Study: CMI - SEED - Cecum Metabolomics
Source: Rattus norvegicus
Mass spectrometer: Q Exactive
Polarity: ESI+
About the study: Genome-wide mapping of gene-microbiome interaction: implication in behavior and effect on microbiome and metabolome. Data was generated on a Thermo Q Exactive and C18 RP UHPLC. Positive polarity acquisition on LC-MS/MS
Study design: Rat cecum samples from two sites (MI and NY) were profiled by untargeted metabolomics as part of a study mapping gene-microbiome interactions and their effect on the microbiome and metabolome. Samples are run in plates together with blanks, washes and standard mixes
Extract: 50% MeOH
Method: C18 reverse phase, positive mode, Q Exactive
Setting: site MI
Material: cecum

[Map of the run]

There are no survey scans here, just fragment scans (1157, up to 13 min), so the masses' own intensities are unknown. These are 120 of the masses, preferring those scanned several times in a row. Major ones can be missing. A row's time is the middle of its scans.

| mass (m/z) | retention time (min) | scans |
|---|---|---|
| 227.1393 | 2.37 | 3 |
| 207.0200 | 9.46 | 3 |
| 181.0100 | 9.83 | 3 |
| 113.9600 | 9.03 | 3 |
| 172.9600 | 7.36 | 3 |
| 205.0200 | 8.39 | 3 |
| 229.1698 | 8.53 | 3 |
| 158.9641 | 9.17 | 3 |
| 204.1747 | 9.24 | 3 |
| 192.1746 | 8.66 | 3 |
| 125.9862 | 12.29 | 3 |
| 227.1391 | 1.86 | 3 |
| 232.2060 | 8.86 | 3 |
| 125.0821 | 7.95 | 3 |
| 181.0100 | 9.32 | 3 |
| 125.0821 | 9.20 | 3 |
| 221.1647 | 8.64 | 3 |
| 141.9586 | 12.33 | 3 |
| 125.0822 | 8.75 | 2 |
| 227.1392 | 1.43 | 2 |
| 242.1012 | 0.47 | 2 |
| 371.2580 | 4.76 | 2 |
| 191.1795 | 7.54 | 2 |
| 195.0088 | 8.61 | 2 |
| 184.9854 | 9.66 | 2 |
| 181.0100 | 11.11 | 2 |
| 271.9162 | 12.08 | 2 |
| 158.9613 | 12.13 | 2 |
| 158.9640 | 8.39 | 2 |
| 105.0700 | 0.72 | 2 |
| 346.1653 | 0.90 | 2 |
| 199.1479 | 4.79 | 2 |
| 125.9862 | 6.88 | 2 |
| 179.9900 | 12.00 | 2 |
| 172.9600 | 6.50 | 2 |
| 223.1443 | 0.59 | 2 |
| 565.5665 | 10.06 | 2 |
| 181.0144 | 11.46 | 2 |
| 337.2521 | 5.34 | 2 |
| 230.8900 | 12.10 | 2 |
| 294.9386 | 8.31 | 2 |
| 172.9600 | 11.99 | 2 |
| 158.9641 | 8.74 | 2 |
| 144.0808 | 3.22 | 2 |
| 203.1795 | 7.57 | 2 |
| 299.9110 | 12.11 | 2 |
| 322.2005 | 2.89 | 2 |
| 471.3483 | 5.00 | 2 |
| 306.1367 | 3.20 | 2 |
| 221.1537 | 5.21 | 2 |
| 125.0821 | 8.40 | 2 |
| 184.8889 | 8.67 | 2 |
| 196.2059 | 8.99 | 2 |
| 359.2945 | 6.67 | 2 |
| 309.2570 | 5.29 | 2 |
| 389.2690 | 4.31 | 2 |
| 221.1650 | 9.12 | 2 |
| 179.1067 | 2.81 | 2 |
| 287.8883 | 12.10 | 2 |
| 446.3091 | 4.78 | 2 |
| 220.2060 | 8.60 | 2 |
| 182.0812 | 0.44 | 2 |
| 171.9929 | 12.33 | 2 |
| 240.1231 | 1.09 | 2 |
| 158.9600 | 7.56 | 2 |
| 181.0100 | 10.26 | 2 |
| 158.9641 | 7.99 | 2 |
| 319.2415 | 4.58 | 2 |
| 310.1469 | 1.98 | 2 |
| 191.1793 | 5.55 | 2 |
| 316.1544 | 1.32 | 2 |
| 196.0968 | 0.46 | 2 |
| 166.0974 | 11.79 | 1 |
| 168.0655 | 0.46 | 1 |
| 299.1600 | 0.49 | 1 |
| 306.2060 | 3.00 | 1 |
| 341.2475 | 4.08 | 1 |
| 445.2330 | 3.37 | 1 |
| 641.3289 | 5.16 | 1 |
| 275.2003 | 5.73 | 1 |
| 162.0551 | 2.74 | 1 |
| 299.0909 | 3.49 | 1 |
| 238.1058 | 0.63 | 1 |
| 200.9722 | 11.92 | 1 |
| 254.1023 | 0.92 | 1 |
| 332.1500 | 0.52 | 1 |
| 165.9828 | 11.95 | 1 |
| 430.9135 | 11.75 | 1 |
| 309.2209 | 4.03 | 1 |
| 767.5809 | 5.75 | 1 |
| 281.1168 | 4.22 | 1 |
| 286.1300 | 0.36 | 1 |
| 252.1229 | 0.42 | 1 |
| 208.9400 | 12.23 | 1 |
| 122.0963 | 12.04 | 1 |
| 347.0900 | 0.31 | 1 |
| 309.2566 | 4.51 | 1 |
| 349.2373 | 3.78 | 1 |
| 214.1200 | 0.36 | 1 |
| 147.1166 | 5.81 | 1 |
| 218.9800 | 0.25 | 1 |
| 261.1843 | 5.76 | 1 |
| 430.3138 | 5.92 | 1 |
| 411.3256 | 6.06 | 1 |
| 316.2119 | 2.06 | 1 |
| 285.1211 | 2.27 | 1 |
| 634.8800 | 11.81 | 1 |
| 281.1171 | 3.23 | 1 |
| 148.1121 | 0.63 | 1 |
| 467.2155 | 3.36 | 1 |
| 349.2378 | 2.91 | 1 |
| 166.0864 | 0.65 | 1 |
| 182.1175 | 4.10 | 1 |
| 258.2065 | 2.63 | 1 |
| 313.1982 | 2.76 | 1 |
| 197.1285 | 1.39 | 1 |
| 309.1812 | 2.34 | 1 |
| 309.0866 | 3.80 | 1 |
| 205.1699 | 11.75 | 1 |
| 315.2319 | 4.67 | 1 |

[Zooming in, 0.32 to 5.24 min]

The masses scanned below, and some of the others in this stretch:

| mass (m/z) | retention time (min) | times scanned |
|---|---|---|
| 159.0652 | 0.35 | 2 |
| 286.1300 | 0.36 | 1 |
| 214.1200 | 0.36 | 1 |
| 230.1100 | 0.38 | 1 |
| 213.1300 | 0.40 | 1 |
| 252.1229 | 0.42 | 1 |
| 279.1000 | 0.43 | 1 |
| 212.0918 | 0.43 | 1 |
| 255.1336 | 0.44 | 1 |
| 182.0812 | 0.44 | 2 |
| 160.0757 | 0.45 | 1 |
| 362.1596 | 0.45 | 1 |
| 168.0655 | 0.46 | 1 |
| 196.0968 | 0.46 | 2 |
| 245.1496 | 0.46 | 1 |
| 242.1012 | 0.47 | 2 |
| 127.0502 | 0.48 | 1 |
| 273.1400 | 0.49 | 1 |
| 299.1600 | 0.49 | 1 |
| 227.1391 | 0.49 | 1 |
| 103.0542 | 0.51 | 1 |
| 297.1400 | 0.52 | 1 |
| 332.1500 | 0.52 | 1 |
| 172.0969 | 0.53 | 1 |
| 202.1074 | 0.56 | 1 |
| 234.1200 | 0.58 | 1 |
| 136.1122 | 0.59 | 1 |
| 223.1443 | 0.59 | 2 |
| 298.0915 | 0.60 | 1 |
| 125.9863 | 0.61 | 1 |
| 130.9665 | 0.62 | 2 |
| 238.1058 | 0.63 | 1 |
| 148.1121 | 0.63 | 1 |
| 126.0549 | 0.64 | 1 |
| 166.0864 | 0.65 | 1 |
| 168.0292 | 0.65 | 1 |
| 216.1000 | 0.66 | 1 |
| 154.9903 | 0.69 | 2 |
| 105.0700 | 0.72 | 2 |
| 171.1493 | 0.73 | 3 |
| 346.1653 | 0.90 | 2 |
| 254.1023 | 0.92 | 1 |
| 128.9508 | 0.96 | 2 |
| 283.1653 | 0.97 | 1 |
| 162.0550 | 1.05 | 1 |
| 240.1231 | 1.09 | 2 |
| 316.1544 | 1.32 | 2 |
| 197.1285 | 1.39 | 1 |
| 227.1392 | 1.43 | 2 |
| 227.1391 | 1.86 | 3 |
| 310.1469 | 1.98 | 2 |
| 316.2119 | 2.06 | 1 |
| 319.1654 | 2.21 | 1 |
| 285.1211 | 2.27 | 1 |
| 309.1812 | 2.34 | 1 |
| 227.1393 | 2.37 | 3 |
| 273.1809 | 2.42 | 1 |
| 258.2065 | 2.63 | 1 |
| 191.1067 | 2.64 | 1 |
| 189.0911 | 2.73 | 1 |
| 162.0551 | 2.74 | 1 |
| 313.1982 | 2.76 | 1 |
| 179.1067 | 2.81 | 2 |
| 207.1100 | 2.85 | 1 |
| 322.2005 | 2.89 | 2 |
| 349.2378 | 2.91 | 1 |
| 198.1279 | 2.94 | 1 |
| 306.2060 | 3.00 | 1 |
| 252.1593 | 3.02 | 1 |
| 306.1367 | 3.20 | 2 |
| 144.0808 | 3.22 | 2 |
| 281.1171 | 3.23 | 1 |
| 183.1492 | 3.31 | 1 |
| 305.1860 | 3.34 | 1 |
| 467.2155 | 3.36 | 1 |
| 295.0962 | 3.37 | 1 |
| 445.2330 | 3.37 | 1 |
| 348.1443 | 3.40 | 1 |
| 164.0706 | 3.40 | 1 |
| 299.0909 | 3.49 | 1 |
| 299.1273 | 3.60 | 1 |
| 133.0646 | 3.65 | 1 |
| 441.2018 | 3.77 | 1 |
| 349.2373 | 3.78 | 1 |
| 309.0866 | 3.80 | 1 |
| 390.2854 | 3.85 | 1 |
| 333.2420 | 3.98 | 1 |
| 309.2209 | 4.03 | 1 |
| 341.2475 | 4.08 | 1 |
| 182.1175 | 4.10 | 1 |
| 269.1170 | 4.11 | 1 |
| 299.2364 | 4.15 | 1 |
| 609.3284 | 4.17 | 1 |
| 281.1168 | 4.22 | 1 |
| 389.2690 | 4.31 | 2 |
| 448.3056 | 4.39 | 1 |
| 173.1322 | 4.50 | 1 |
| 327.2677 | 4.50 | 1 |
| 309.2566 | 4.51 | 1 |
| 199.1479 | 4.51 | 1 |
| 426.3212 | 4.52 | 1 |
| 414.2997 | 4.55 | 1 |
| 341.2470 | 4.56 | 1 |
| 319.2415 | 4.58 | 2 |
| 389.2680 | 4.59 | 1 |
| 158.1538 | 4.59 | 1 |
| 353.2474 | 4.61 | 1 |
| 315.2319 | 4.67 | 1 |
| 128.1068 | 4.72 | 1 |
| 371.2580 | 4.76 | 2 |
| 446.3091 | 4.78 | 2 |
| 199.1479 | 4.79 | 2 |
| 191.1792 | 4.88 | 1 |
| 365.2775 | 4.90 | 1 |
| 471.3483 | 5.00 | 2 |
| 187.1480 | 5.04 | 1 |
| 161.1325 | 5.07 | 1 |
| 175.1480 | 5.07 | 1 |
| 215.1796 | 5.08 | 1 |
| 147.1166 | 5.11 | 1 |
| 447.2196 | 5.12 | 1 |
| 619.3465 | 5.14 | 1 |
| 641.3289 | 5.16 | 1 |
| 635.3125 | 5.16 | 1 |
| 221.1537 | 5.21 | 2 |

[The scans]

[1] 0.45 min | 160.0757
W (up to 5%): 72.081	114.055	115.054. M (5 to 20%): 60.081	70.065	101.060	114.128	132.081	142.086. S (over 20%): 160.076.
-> Likely formula C10H9NO ([M+H]+, ion C10H10NO+).

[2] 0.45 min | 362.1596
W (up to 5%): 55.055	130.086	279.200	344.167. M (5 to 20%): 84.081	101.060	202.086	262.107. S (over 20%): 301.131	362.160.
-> Tentative composition C19H24NO6+.
Candidates for C19H23NO6 [M+H]+, with the chance of each: CC(=O)COCCOCCOc1ccc(N2C(=O)C(C)=C(C)C2=O)cc1, p=0.10; something else, p=0.90
Peak assignments: 55.055 C4H7+; 84.081 C5H10N+; 101.060 C5H9O2+; 130.086 C6H12NO2+; 202.086 C12H12NO2+; 262.107 C14H16NO4+; 301.131 C17H19NO4+•; 362.160 C19H24NO6+ (precursor)

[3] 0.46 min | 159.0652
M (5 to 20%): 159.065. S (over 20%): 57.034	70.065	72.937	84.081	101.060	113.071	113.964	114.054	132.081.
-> By mass alone: 114.054 C5H8NO2+, 113.071 C5H9N2O+, 101.060 C5H9O2+, 57.034 C3H5O+.

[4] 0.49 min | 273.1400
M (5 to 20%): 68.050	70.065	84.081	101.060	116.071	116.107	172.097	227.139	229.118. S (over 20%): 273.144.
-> By mass alone: 116.107 C6H14NO+, 116.071 C5H10NO2+, 84.081 C5H10N+, 70.065 C4H8N+, 68.050 C4H6N+. Possible markers: 84.081 (lysine or pipecolate immonium), 70.065 (proline immonium).

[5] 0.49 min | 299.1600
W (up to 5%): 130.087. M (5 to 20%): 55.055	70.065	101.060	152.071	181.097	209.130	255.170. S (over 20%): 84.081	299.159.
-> Tentative composition C14H23N2O5+.
Peak assignments: 55.055 C4H7+; 70.065 C4H8N+; 84.081 C5H10N+; 101.060 C5H9O2+; 130.087 C6H12NO2+; 152.071 C8H10NO2+; 181.097 C9H13N2O2+; 255.170 C13H23N2O3+ (CO2 lost); 299.159 C14H23N2O5+ (precursor)

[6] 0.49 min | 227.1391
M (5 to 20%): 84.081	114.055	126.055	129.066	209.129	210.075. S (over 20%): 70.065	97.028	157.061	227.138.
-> Likely pentobarbital, CCCC(C)C1(CC)C(=O)NC(=O)NC1=O (C11H18N2O3, [M+H]+).
Candidates for C11H18N2O3 [M+H]+, with the chance of each: pentobarbital, CCCC(C)C1(CC)C(=O)NC(=O)NC1=O, p=0.86; something else, p=0.14
Peak assignments: 70.065 C4H8N+; 84.081 C5H10N+; 97.028 C5H5O2+; 114.055 C5H8NO2+; 126.055 C6H8NO2+; 129.066 C5H9N2O2+ (C6H10O lost); 157.061 C6H9N2O3+ from *C1(CC)C(=O)NC(=O)NC1=O; 209.129 C11H17N2O2+ (H2O lost); 227.138 C11H19N2O3+ (precursor)

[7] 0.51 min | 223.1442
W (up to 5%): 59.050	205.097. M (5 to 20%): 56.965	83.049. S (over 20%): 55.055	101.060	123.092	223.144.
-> Tentative composition C12H19N2O2+.
Peak assignments: 55.055 C4H7+; 59.050 C3H7O+; 83.049 C5H7O+; 101.060 C5H9O2+; 123.092 C7H11N2+; 223.144 C12H19N2O2+ (precursor)

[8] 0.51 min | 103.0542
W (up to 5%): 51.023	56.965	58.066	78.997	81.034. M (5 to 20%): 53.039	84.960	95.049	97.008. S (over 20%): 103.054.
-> Composition C8H7+; not identified further. A better scan would help confirm this.

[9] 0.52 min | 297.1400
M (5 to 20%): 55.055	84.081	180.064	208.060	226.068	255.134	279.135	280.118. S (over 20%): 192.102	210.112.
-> By mass alone: 84.081 C5H10N+, 55.055 C4H7+.

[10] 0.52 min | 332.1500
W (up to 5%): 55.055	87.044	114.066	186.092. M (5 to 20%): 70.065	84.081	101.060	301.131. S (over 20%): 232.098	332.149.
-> Tentative composition C18H22NO5+. A better scan would help confirm this.
Peak assignments: 55.055 C4H7+; 70.065 C4H8N+; 84.081 C5H10N+; 87.044 C4H7O2+; 101.060 C5H9O2+; 186.092 C12H12NO+; 232.098 C13H14NO3+; 301.131 C17H19NO4+•; 332.149 C18H22NO5+ (precursor)

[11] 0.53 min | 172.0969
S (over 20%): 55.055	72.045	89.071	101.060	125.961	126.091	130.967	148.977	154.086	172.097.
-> Composition C8H14NO3+; not identified further. A better scan would help confirm this.

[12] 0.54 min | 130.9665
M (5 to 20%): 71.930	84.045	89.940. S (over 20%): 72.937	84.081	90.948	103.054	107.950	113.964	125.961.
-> Likely iron adduct ion: FeC2H5NO2+.

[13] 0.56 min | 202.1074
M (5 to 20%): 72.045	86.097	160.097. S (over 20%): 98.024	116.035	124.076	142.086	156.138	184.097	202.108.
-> Likely pantothenic acid, CC(C)(CO)C(O)C(=O)NCCC(=O)O (C9H17NO5, [M+H-H2O]+). Class: Organooxygen compounds.
Candidates for C9H17NO5 [M+H-H2O]+, with the chance of each: pantothenic acid, CC(C)(CO)C(O)C(=O)NCCC(=O)O, p=0.88; something else, p=0.12
Peak assignments: 72.045 C3H6NO+; 86.097 C5H12N+; 98.024 C4H4NO2+; 116.035 C4H6NO3+ from *C(=O)NCCC(=O)O; 124.076 C7H10NO+ (C2H6O3 lost); 142.086 C7H12NO2+ (C2H4O2 lost); 160.097 C7H14NO3+ (C2H2O lost); 184.097 C9H14NO3+ (H2O lost); 202.108 C9H16NO4+ (precursor)

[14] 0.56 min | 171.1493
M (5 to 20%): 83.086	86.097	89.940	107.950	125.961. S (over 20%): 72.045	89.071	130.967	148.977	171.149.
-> Tentative composition C9H19N2O+.
Peak assignments: 72.045 C3H6NO+ (C6H13N lost); 83.086 C6H11+ (C3H8N2O lost); 86.097 C5H12N+ (C4H7NO lost); 89.071 C3H9N2O+ (C6H10 lost); 171.149 C9H19N2O+ (precursor)

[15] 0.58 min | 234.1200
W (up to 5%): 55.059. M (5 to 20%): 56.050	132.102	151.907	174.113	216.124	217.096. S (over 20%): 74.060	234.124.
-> By mass alone: 174.113 C8H16NO3+, 132.102 C6H14NO2+, 74.060 C3H8NO+, 56.050 C3H6N+.

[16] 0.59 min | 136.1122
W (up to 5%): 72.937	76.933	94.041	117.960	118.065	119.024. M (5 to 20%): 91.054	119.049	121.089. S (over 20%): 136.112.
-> Composition C9H14N+; not identified further. A better scan would help confirm this.
Peak assignments: 91.054 C7H7+ (C2H7N lost); 121.089 C8H11N+•; 136.112 C9H14N+ (precursor)

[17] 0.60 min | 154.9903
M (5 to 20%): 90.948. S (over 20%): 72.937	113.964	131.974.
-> Reads as inorganic or metal-containing ion.

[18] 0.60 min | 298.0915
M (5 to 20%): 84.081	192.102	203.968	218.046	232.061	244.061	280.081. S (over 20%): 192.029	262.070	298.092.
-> Likely formula C13H15NO7 ([M+H]+, ion C13H16NO7+).
Peak assignments: 84.081 C5H10N+; 192.029 C9H6NO4+; 192.102 C11H14NO2+; 232.061 C12H10NO4+; 244.061 C13H10NO4+ (3 H2O lost); 280.081 C13H14NO6+ (H2O lost); 298.092 C13H16NO7+ (precursor)

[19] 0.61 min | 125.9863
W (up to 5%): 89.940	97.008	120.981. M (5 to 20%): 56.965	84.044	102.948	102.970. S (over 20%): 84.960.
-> Likely calcium adduct ion: CaC3H4NO2+.

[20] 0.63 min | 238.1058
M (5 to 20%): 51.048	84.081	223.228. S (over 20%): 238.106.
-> Tentative composition C10H17NNaO4+. Another ion of the same compound would help confirm this.

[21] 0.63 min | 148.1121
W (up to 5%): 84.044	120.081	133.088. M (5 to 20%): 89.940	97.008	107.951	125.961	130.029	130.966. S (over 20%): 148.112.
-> Tentative composition C10H14N+. Another ion of the same compound would help confirm this.

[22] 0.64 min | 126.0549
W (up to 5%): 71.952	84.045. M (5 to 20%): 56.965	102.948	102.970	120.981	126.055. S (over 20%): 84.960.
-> Composition C6H8NO2+; not identified further. A better scan would help confirm this. Much of the strong signal is not assigned to this ion.

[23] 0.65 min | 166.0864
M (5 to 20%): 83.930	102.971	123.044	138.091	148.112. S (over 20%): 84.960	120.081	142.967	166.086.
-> Likely Phenylalanine, NC(Cc1ccccc1)C(=O)O (C9H11NO2, [M+H]+). Much of the strong signal is not assigned to this ion.

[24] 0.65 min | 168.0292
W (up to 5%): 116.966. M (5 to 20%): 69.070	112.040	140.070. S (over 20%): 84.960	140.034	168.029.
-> [M+H]+ of C7H5NO4; a weak lead is 2,6-Pyridinedicarboxylic acid, O=C(O)c1cccc(C(=O)O)n1 or something close to it. Class: Pyridines and derivatives.
Candidates for C7H5NO4 [M+H]+, with the chance of each: 2,6-Pyridinedicarboxylic acid, O=C(O)c1cccc(C(=O)O)n1, p=0.48; Lutidinic acid, O=C(O)c1ccnc(C(=O)O)c1, p=0.06; 6-formyl-4-oxo-1H-pyridine-2-carboxylic acid, O=Cc1cc(=O)cc(C(=O)O)[nH]1, p=0.03; 6-formyl-5-hydroxypyridine-2-carboxylic acid, O=Cc1nc(C(=O)O)ccc1O, p=0.03; something else, p=0.40
Peak assignments: 112.040 C5H6NO2+ (C2O2 lost); 140.034 C6H6NO3+ (CO lost); 168.029 C7H6NO4+ (precursor)

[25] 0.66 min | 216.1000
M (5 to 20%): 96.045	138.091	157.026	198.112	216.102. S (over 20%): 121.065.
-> Likely formula C13H13NO2 ([M+H]+, ion C13H14NO2+).
Peak assignments: 96.045 C5H6NO+; 121.065 C8H9O+ (C5H5NO lost); 216.102 C13H14NO2+ (precursor)

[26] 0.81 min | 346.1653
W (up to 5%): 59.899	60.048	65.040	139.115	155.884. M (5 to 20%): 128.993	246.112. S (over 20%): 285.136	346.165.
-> Tentative composition C19H24NO5+. A better scan would help confirm this.
Peak assignments: 246.112 C14H16NO3+; 285.136 C17H19NO3+•; 346.165 C19H24NO5+ (precursor)

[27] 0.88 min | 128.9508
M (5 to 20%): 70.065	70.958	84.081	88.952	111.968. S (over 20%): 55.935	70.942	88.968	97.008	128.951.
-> Reads as inorganic or metal-containing ion.

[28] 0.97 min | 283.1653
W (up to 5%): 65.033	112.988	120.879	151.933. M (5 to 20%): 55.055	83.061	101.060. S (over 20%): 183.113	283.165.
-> Tentative composition C14H23N2O4+.
Candidates for C14H23N2O4 [M]+, with the chance of each: Cc1n(CCCCC(=O)O)cc[n+]1CCCCC(=O)O (in silico), p=0.16; something else, p=0.84
Peak assignments: 55.055 C4H7+; 83.061 C4H7N2+; 101.060 C5H9O2+; 112.988 C4HO4+; 183.113 C9H15N2O2+; 283.165 C14H23N2O4+ (precursor)

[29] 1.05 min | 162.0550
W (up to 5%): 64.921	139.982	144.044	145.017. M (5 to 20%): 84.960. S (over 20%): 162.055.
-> Composition C9H8NO2+; not identified further. A better scan would help confirm this.

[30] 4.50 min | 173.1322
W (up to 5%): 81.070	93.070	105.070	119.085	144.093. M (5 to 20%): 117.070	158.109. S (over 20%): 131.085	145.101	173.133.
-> Composition C13H17+; not identified further.
Peak assignments: 81.070 C6H9+ (C7H8 lost); 93.070 C7H9+ (C6H8 lost); 105.070 C8H9+ (C5H8 lost); 117.070 C9H9+ (C4H8 lost); 119.085 C9H11+ (C4H6 lost); 131.085 C10H11+ (C3H6 lost); 145.101 C11H13+ (C2H4 lost); 158.109 C12H14+•; 173.133 C13H17+ (precursor)

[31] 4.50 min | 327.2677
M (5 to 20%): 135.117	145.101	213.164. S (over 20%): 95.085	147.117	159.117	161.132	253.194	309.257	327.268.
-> Composition C23H35O+; not identified further. Class: Steroids and steroid derivatives.
Candidates, with the chance of each: CC(=O)C(C)C1CCC2C3CC=C4CC(O)CCC4(C)C3CCC12C as [M+H-H2O]+, p=0.08; C#CC(C)C1CCC2C3CC=C4CC(O)CCC4(C)C3CCC12C as [M+H]+, p=0.07; something else, p=0.85
Peak assignments: 95.085 C7H11+; 135.117 C10H15+; 145.101 C11H13+; 147.117 C11H15+; 159.117 C12H15+; 161.132 C12H17+; 213.164 C16H21+; 253.194 C19H25+ (C4H10O lost); 309.257 C23H33+ (H2O lost); 327.268 C23H35O+ (precursor)

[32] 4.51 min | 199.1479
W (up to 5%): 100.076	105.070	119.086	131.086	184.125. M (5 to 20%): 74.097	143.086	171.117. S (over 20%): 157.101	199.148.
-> Composition C15H19+; not identified further.
Peak assignments: 105.070 C8H9+ (C7H10 lost); 119.086 C9H11+ (C6H8 lost); 131.086 C10H11+ (C5H8 lost); 143.086 C11H11+ (C4H8 lost); 157.101 C12H13+ (C3H6 lost); 171.117 C13H15+ (C2H4 lost); 184.125 C14H16+•; 199.148 C15H19+ (precursor)

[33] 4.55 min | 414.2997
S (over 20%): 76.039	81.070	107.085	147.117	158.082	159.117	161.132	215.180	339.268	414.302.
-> Glycoursodeoxycholic acid, C26H43NO5, [M+H-2H2O]+, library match (level 2). SMILES CC(CCC(=O)NCC(=O)O)C1CCC2C3C(O)CC4CC(O)CCC4(C)C3CCC12C Could also be glycodeoxycholic acid (CC(CCC(=O)NCC(=O)O)C1CCC2C3CCC4CC(O)CCC4(C)C3CC(O)C12C).
Peak assignments: 76.039 C2H6NO2+; 81.070 C6H9+; 107.085 C8H11+; 147.117 C11H15+; 158.082 C7H12NO3+; 159.117 C12H15+; 161.132 C12H17+; 215.180 C16H23+; 339.268 C24H35O+ (C2H5NO2 lost); 414.302 C26H40NO3+ (precursor)

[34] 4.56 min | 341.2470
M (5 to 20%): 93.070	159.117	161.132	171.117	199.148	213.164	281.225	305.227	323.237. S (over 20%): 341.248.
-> Likely formula C23H36O4 ([M+H-2H2O]+, ion C23H33O2+). Class: Steroids and steroid derivatives.
Candidates for C23H36O4 [M+H-2H2O]+, with the chance of each: CC(CC(=O)O)C1CCC2C3C=CC4CC(O)CCC4(C)C3CC(O)C12C, p=0.08; CC(CC(=O)O)C1C=CC2C3C(O)CC4CC(O)CCC4(C)C3CCC12C (in silico), p=0.03; something else, p=0.89
Peak assignments: 93.070 C7H9+; 159.117 C12H15+; 161.132 C12H17+; 171.117 C13H15+; 199.148 C15H19+; 213.164 C16H21+; 281.225 C21H29+ (C2H4O2 lost); 305.227 C23H29+ (2 H2O lost); 323.237 C23H31O+ (H2O lost); 341.248 C23H33O2+ (precursor)

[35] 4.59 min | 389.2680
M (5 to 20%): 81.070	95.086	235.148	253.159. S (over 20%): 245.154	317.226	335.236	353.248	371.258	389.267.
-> Composition C24H37O4+; not identified further. Class: Steroids and steroid derivatives.
Peak assignments: 81.070 C6H9+; 95.086 C7H11+; 245.154 C16H21O2+; 317.226 C24H29+; 335.236 C24H31O+ (3 H2O lost); 353.248 C24H33O2+ (2 H2O lost); 371.258 C24H35O3+ (H2O lost); 389.267 C24H37O4+ (precursor)

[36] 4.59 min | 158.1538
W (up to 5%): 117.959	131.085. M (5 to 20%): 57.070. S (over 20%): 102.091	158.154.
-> Likely formula C9H19NO ([M+H]+, ion C9H20NO+).
Peak assignments: 57.070 C4H9+; 102.091 C5H12NO+ (C4H8 lost); 158.154 C9H20NO+ (precursor)

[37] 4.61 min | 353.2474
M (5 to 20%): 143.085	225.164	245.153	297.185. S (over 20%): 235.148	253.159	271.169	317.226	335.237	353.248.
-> Composition C24H33O2+; not identified further. Class: Steroids and steroid derivatives.
Peak assignments: 143.085 C11H11+; 225.164 C17H21+; 235.148 C18H19+; 245.153 C16H21O2+; 253.159 C18H21O+; 271.169 C18H23O2+ (C6H10 lost); 297.185 C20H25O2+ (C4H8 lost); 317.226 C24H29+ (2 H2O lost); 335.237 C24H31O+ (H2O lost); 353.248 C24H33O2+ (precursor)

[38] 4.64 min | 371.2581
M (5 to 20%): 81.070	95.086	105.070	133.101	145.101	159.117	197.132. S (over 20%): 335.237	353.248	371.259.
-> Composition C24H35O3+; not identified further. Class: Steroids and steroid derivatives.
Peak assignments: 81.070 C6H9+; 95.086 C7H11+; 105.070 C8H9+; 133.101 C10H13+; 145.101 C11H13+; 159.117 C12H15+; 197.132 C15H17+; 335.237 C24H31O+ (2 H2O lost); 353.248 C24H33O2+ (H2O lost); 371.259 C24H35O3+ (precursor)

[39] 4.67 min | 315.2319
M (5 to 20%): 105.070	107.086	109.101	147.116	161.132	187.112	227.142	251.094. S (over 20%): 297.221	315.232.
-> Composition C21H31O2+; not identified further. Class: Steroids and steroid derivatives.
Candidates, with the chance of each: Alfaxalone, CC(=O)C1CCC2C3CCC4CC(O)CCC4(C)C3C(=O)CC12C as [M+H-H2O]+, p=0.44; oxymetholone, CC12CC(=CO)C(=O)CC1CCC1C2CCC2(C)C1CCC2(C)O as [M+H-H2O]+, p=0.10; 16-Dehydropregnenolone, CC(=O)C1=CCC2C3CC=C4CC(O)CCC4(C)C3CCC12C as [M+H]+, p=0.04; CCC1CCC2C3C(=O)CC4CC(O)CCC4(C)C3C(=O)CC12C as [M+H-H2O]+, p=0.03; something else, p=0.39
Peak assignments: 105.070 C8H9+; 107.086 C8H11+; 109.101 C8H13+; 147.116 C11H15+; 161.132 C12H17+; 187.112 C13H15O+; 297.221 C21H29O+ (H2O lost); 315.232 C21H31O2+ (precursor)

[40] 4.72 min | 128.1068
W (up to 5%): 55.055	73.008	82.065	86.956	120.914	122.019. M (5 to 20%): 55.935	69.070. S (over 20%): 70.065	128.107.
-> Composition C7H14NO+; not identified further.
Peak assignments: 55.055 C4H7+ (C3H7NO lost); 69.070 C5H9+ (C2H5NO lost); 70.065 C4H8N+ (C3H6O lost); 82.065 C5H8N+ (C2H6O lost); 128.107 C7H14NO+ (precursor)

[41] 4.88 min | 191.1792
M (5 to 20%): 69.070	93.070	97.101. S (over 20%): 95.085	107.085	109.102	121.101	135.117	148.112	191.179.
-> Composition C14H23+; not identified further.
Peak assignments: 69.070 C5H9+; 93.070 C7H9+ (C7H14 lost); 95.085 C7H11+ (C7H12 lost); 97.101 C7H13+ (C7H10 lost); 107.085 C8H11+ (C6H12 lost); 109.102 C8H13+ (C6H10 lost); 121.101 C9H13+ (C5H10 lost); 135.117 C10H15+ (C4H8 lost); 191.179 C14H23+ (precursor)

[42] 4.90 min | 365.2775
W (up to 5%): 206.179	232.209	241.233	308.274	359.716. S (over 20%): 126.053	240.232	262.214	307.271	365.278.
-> Lauramidopropyl betaine, CCCCCCCCCCCC(=O)NCCC[N+](C)(C)CC(=O)[O-] or a close isomer (C19H38N2O3, [M+Na]+). Class: Carboxylic acids and derivatives.
Peak assignments: 126.053 C4H9NNaO2+; 240.232 C15H30NO+; 262.214 C15H29NNaO+; 307.271 C17H36N2NaO+ (C2H2O2 lost); 365.278 C19H38N2NaO3+ (precursor)

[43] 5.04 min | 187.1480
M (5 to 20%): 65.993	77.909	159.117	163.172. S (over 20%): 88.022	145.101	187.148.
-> Composition C14H19+; not identified further.
Peak assignments: 145.101 C11H13+ (C3H6 lost); 159.117 C12H15+ (C2H4 lost); 187.148 C14H19+ (precursor)

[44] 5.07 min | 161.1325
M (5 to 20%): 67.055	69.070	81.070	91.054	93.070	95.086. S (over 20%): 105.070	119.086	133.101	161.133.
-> Composition C12H17+; not identified further.
Peak assignments: 67.055 C5H7+ (C7H10 lost); 69.070 C5H9+ (C7H8 lost); 81.070 C6H9+ (C6H8 lost); 91.054 C7H7+ (C5H10 lost); 93.070 C7H9+ (C5H8 lost); 95.086 C7H11+ (C5H6 lost); 105.070 C8H9+ (C4H8 lost); 119.086 C9H11+ (C3H6 lost); 133.101 C10H13+ (C2H4 lost); 161.133 C12H17+ (precursor)

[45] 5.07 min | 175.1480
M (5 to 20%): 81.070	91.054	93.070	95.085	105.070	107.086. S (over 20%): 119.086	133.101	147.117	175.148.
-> Composition C13H19+; not identified further.
Peak assignments: 81.070 C6H9+ (C7H10 lost); 91.054 C7H7+ (C6H12 lost); 93.070 C7H9+ (C6H10 lost); 95.085 C7H11+ (C6H8 lost); 105.070 C8H9+ (C5H10 lost); 107.086 C8H11+ (C5H8 lost); 119.086 C9H11+ (C4H8 lost); 133.101 C10H13+ (C3H6 lost); 147.117 C11H15+ (C2H4 lost); 175.148 C13H19+ (precursor)

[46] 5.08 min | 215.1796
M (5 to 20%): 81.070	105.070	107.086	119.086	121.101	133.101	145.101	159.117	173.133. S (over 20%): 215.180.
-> Composition C16H23+; not identified further.
Peak assignments: 81.070 C6H9+; 105.070 C8H9+; 107.086 C8H11+; 119.086 C9H11+ (C7H12 lost); 121.101 C9H13+ (C7H10 lost); 133.101 C10H13+ (C6H10 lost); 145.101 C11H13+ (C5H10 lost); 159.117 C12H15+ (C4H8 lost); 173.133 C13H17+ (C3H6 lost); 215.180 C16H23+ (precursor)

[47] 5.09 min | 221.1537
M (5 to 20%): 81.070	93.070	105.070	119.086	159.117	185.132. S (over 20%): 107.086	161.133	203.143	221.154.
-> Composition C14H21O2+; not identified further.
Peak assignments: 81.070 C6H9+; 93.070 C7H9+; 105.070 C8H9+; 107.086 C8H11+; 119.086 C9H11+; 159.117 C12H15+ (C2H6O2 lost); 161.133 C12H17+ (C2H4O2 lost); 185.132 C14H17+ (2 H2O lost); 203.143 C14H19O+ (H2O lost); 221.154 C14H21O2+ (precursor)

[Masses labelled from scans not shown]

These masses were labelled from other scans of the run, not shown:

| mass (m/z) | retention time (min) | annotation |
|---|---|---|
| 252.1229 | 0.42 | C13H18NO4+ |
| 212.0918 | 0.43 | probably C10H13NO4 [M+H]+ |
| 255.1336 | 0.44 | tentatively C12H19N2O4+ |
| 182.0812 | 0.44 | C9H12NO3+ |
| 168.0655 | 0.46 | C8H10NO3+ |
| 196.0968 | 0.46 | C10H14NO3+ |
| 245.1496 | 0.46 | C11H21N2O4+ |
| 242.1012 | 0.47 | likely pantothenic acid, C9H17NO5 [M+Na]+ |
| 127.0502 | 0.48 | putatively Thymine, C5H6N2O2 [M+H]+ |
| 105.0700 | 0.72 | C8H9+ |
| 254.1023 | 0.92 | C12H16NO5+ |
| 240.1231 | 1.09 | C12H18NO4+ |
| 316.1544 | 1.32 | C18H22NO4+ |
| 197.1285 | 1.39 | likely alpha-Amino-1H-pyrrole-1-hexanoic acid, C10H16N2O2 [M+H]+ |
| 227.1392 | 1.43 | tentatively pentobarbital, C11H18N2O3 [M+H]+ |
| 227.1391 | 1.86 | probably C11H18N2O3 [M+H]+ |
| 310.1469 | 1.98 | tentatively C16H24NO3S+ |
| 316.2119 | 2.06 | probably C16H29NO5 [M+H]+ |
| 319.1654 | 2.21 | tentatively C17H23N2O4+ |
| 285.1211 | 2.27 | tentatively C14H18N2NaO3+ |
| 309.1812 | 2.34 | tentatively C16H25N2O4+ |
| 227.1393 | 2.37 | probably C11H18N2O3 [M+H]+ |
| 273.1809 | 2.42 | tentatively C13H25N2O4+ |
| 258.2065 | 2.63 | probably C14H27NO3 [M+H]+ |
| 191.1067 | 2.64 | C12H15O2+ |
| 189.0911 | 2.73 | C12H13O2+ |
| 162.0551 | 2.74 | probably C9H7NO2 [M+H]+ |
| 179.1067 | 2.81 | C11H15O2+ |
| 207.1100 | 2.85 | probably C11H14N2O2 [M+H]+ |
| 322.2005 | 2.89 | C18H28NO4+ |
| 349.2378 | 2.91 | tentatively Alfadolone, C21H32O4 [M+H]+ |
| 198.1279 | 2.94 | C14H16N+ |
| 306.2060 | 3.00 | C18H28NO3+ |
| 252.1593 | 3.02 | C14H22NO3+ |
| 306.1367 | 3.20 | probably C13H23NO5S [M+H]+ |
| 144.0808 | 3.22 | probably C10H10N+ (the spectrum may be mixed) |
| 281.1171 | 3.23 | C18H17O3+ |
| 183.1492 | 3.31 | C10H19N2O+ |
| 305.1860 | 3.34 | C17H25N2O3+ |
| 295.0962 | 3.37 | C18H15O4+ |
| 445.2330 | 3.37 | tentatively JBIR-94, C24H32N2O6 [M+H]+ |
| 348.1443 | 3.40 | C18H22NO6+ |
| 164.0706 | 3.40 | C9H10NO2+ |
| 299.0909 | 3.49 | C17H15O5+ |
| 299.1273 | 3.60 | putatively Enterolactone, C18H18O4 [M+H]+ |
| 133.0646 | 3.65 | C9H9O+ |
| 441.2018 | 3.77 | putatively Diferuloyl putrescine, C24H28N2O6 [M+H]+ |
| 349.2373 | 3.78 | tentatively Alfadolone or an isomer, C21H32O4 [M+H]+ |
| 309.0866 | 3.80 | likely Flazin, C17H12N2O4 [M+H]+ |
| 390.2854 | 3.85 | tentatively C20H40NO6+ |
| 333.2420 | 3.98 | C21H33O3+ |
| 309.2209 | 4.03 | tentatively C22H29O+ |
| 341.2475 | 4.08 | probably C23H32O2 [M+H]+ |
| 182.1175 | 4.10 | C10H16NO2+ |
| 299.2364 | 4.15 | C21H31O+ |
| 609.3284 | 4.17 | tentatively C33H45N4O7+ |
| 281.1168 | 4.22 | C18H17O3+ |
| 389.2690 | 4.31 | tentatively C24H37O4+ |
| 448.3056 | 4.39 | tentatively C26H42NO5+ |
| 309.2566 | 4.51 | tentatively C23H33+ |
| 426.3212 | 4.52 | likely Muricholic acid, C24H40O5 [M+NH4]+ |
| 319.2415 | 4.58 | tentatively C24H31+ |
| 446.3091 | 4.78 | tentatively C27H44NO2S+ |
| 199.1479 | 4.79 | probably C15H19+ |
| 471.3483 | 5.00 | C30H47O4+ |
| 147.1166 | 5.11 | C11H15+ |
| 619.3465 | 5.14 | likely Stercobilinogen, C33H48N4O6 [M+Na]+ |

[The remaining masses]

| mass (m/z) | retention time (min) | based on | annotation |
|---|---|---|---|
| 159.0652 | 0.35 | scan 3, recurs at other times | no label (perhaps background, or a peak's tail) |
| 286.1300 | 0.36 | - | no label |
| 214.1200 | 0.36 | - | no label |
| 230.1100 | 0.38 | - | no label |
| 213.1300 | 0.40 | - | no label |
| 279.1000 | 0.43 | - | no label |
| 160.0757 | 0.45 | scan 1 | probably C10H9NO [M+H]+ |
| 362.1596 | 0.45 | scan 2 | tentatively C19H24NO6+ |
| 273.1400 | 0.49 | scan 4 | no label |
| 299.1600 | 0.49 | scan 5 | tentatively C14H23N2O5+ |
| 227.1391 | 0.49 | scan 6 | likely pentobarbital, C11H18N2O3 [M+H]+ |
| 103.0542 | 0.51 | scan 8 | probably C8H7+ |
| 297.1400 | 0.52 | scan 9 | no label |
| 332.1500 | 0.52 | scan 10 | tentatively C18H22NO5+ |
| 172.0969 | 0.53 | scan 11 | probably C8H14NO3+ |
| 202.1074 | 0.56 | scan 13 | likely pantothenic acid, C9H17NO5 [M+H-H2O]+ |
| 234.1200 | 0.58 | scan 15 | no label |
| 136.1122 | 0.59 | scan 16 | probably C9H14N+ |
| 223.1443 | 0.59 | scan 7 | tentatively C12H19N2O2+ |
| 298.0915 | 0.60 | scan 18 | probably C13H15NO7 [M+H]+ |
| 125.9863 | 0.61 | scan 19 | probably a calcium adduct ion |
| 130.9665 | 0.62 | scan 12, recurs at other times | probably an iron adduct ion (perhaps background, or a peak's tail) |
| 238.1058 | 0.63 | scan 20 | tentatively C10H17NNaO4+ |
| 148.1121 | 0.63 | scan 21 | tentatively C10H14N+ |
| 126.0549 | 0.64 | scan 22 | probably C6H8NO2+ (the spectrum may be mixed) |
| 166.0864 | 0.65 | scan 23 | likely Phenylalanine, C9H11NO2 [M+H]+ (the spectrum may be mixed) |
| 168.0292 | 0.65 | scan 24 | tentatively 2,6-Pyridinedicarboxylic acid or an isomer, C7H5NO4 [M+H]+ |
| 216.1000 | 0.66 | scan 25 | probably C13H13NO2 [M+H]+ |
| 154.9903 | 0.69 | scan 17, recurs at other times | probably an inorganic or metal-containing ion (perhaps background, or a peak's tail) |
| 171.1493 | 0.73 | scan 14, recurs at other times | tentatively C9H19N2O+ (perhaps background, or a peak's tail) |
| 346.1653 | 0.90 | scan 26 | tentatively C19H24NO5+ |
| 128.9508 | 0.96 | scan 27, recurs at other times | probably an inorganic or metal-containing ion (perhaps background, or a peak's tail) |
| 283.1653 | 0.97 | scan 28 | tentatively C14H23N2O4+ |
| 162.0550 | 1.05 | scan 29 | probably C9H8NO2+ |
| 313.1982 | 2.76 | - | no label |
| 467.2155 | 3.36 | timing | probably [M+Na]+ of the molecule that gives 445.2330 (tentatively JBIR-94) |
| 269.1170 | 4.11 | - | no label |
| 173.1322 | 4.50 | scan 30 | C13H17+ |
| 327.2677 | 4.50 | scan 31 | C23H35O+ |
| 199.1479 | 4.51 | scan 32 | C15H19+ |
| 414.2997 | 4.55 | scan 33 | putatively Glycoursodeoxycholic acid or an isomer, C26H43NO5 [M+H-2H2O]+ |
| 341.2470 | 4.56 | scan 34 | probably C23H36O4 [M+H-2H2O]+ |
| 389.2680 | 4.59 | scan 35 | C24H37O4+ |
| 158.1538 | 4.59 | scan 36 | probably C9H19NO [M+H]+ |
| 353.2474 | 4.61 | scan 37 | C24H33O2+ |
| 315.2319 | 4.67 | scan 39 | C21H31O2+ |
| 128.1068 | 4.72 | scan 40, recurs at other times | C7H14NO+ (perhaps background, or a peak's tail) |
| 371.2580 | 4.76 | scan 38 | C24H35O3+ |
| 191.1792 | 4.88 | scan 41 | C14H23+ |
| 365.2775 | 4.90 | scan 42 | Lauramidopropyl betaine or an isomer, C19H38N2O3 [M+Na]+, usually a lab contaminant |
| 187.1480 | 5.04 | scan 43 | C14H19+ |
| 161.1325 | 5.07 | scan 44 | C12H17+ |
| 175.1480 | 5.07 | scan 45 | C13H19+ |
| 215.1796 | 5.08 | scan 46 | C16H23+ |
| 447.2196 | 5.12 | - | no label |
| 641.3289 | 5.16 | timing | probably [M+2Na-H]+ of the molecule that gives 619.3465 (likely Stercobilinogen) |
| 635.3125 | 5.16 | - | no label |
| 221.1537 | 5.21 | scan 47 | C14H21O2+ |

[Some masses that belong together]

- At 3.37 min, 2 masses probably come from one molecule, tentatively JBIR-94 (C24H32N2O6): 445.2330 [M+H]+ and 467.2155 [M+Na]+.
- At 5.14 min, 2 masses probably come from one molecule, likely Stercobilinogen (C33H48N4O6): 619.3465 [M+Na]+ and 641.3289 [M+2Na-H]+.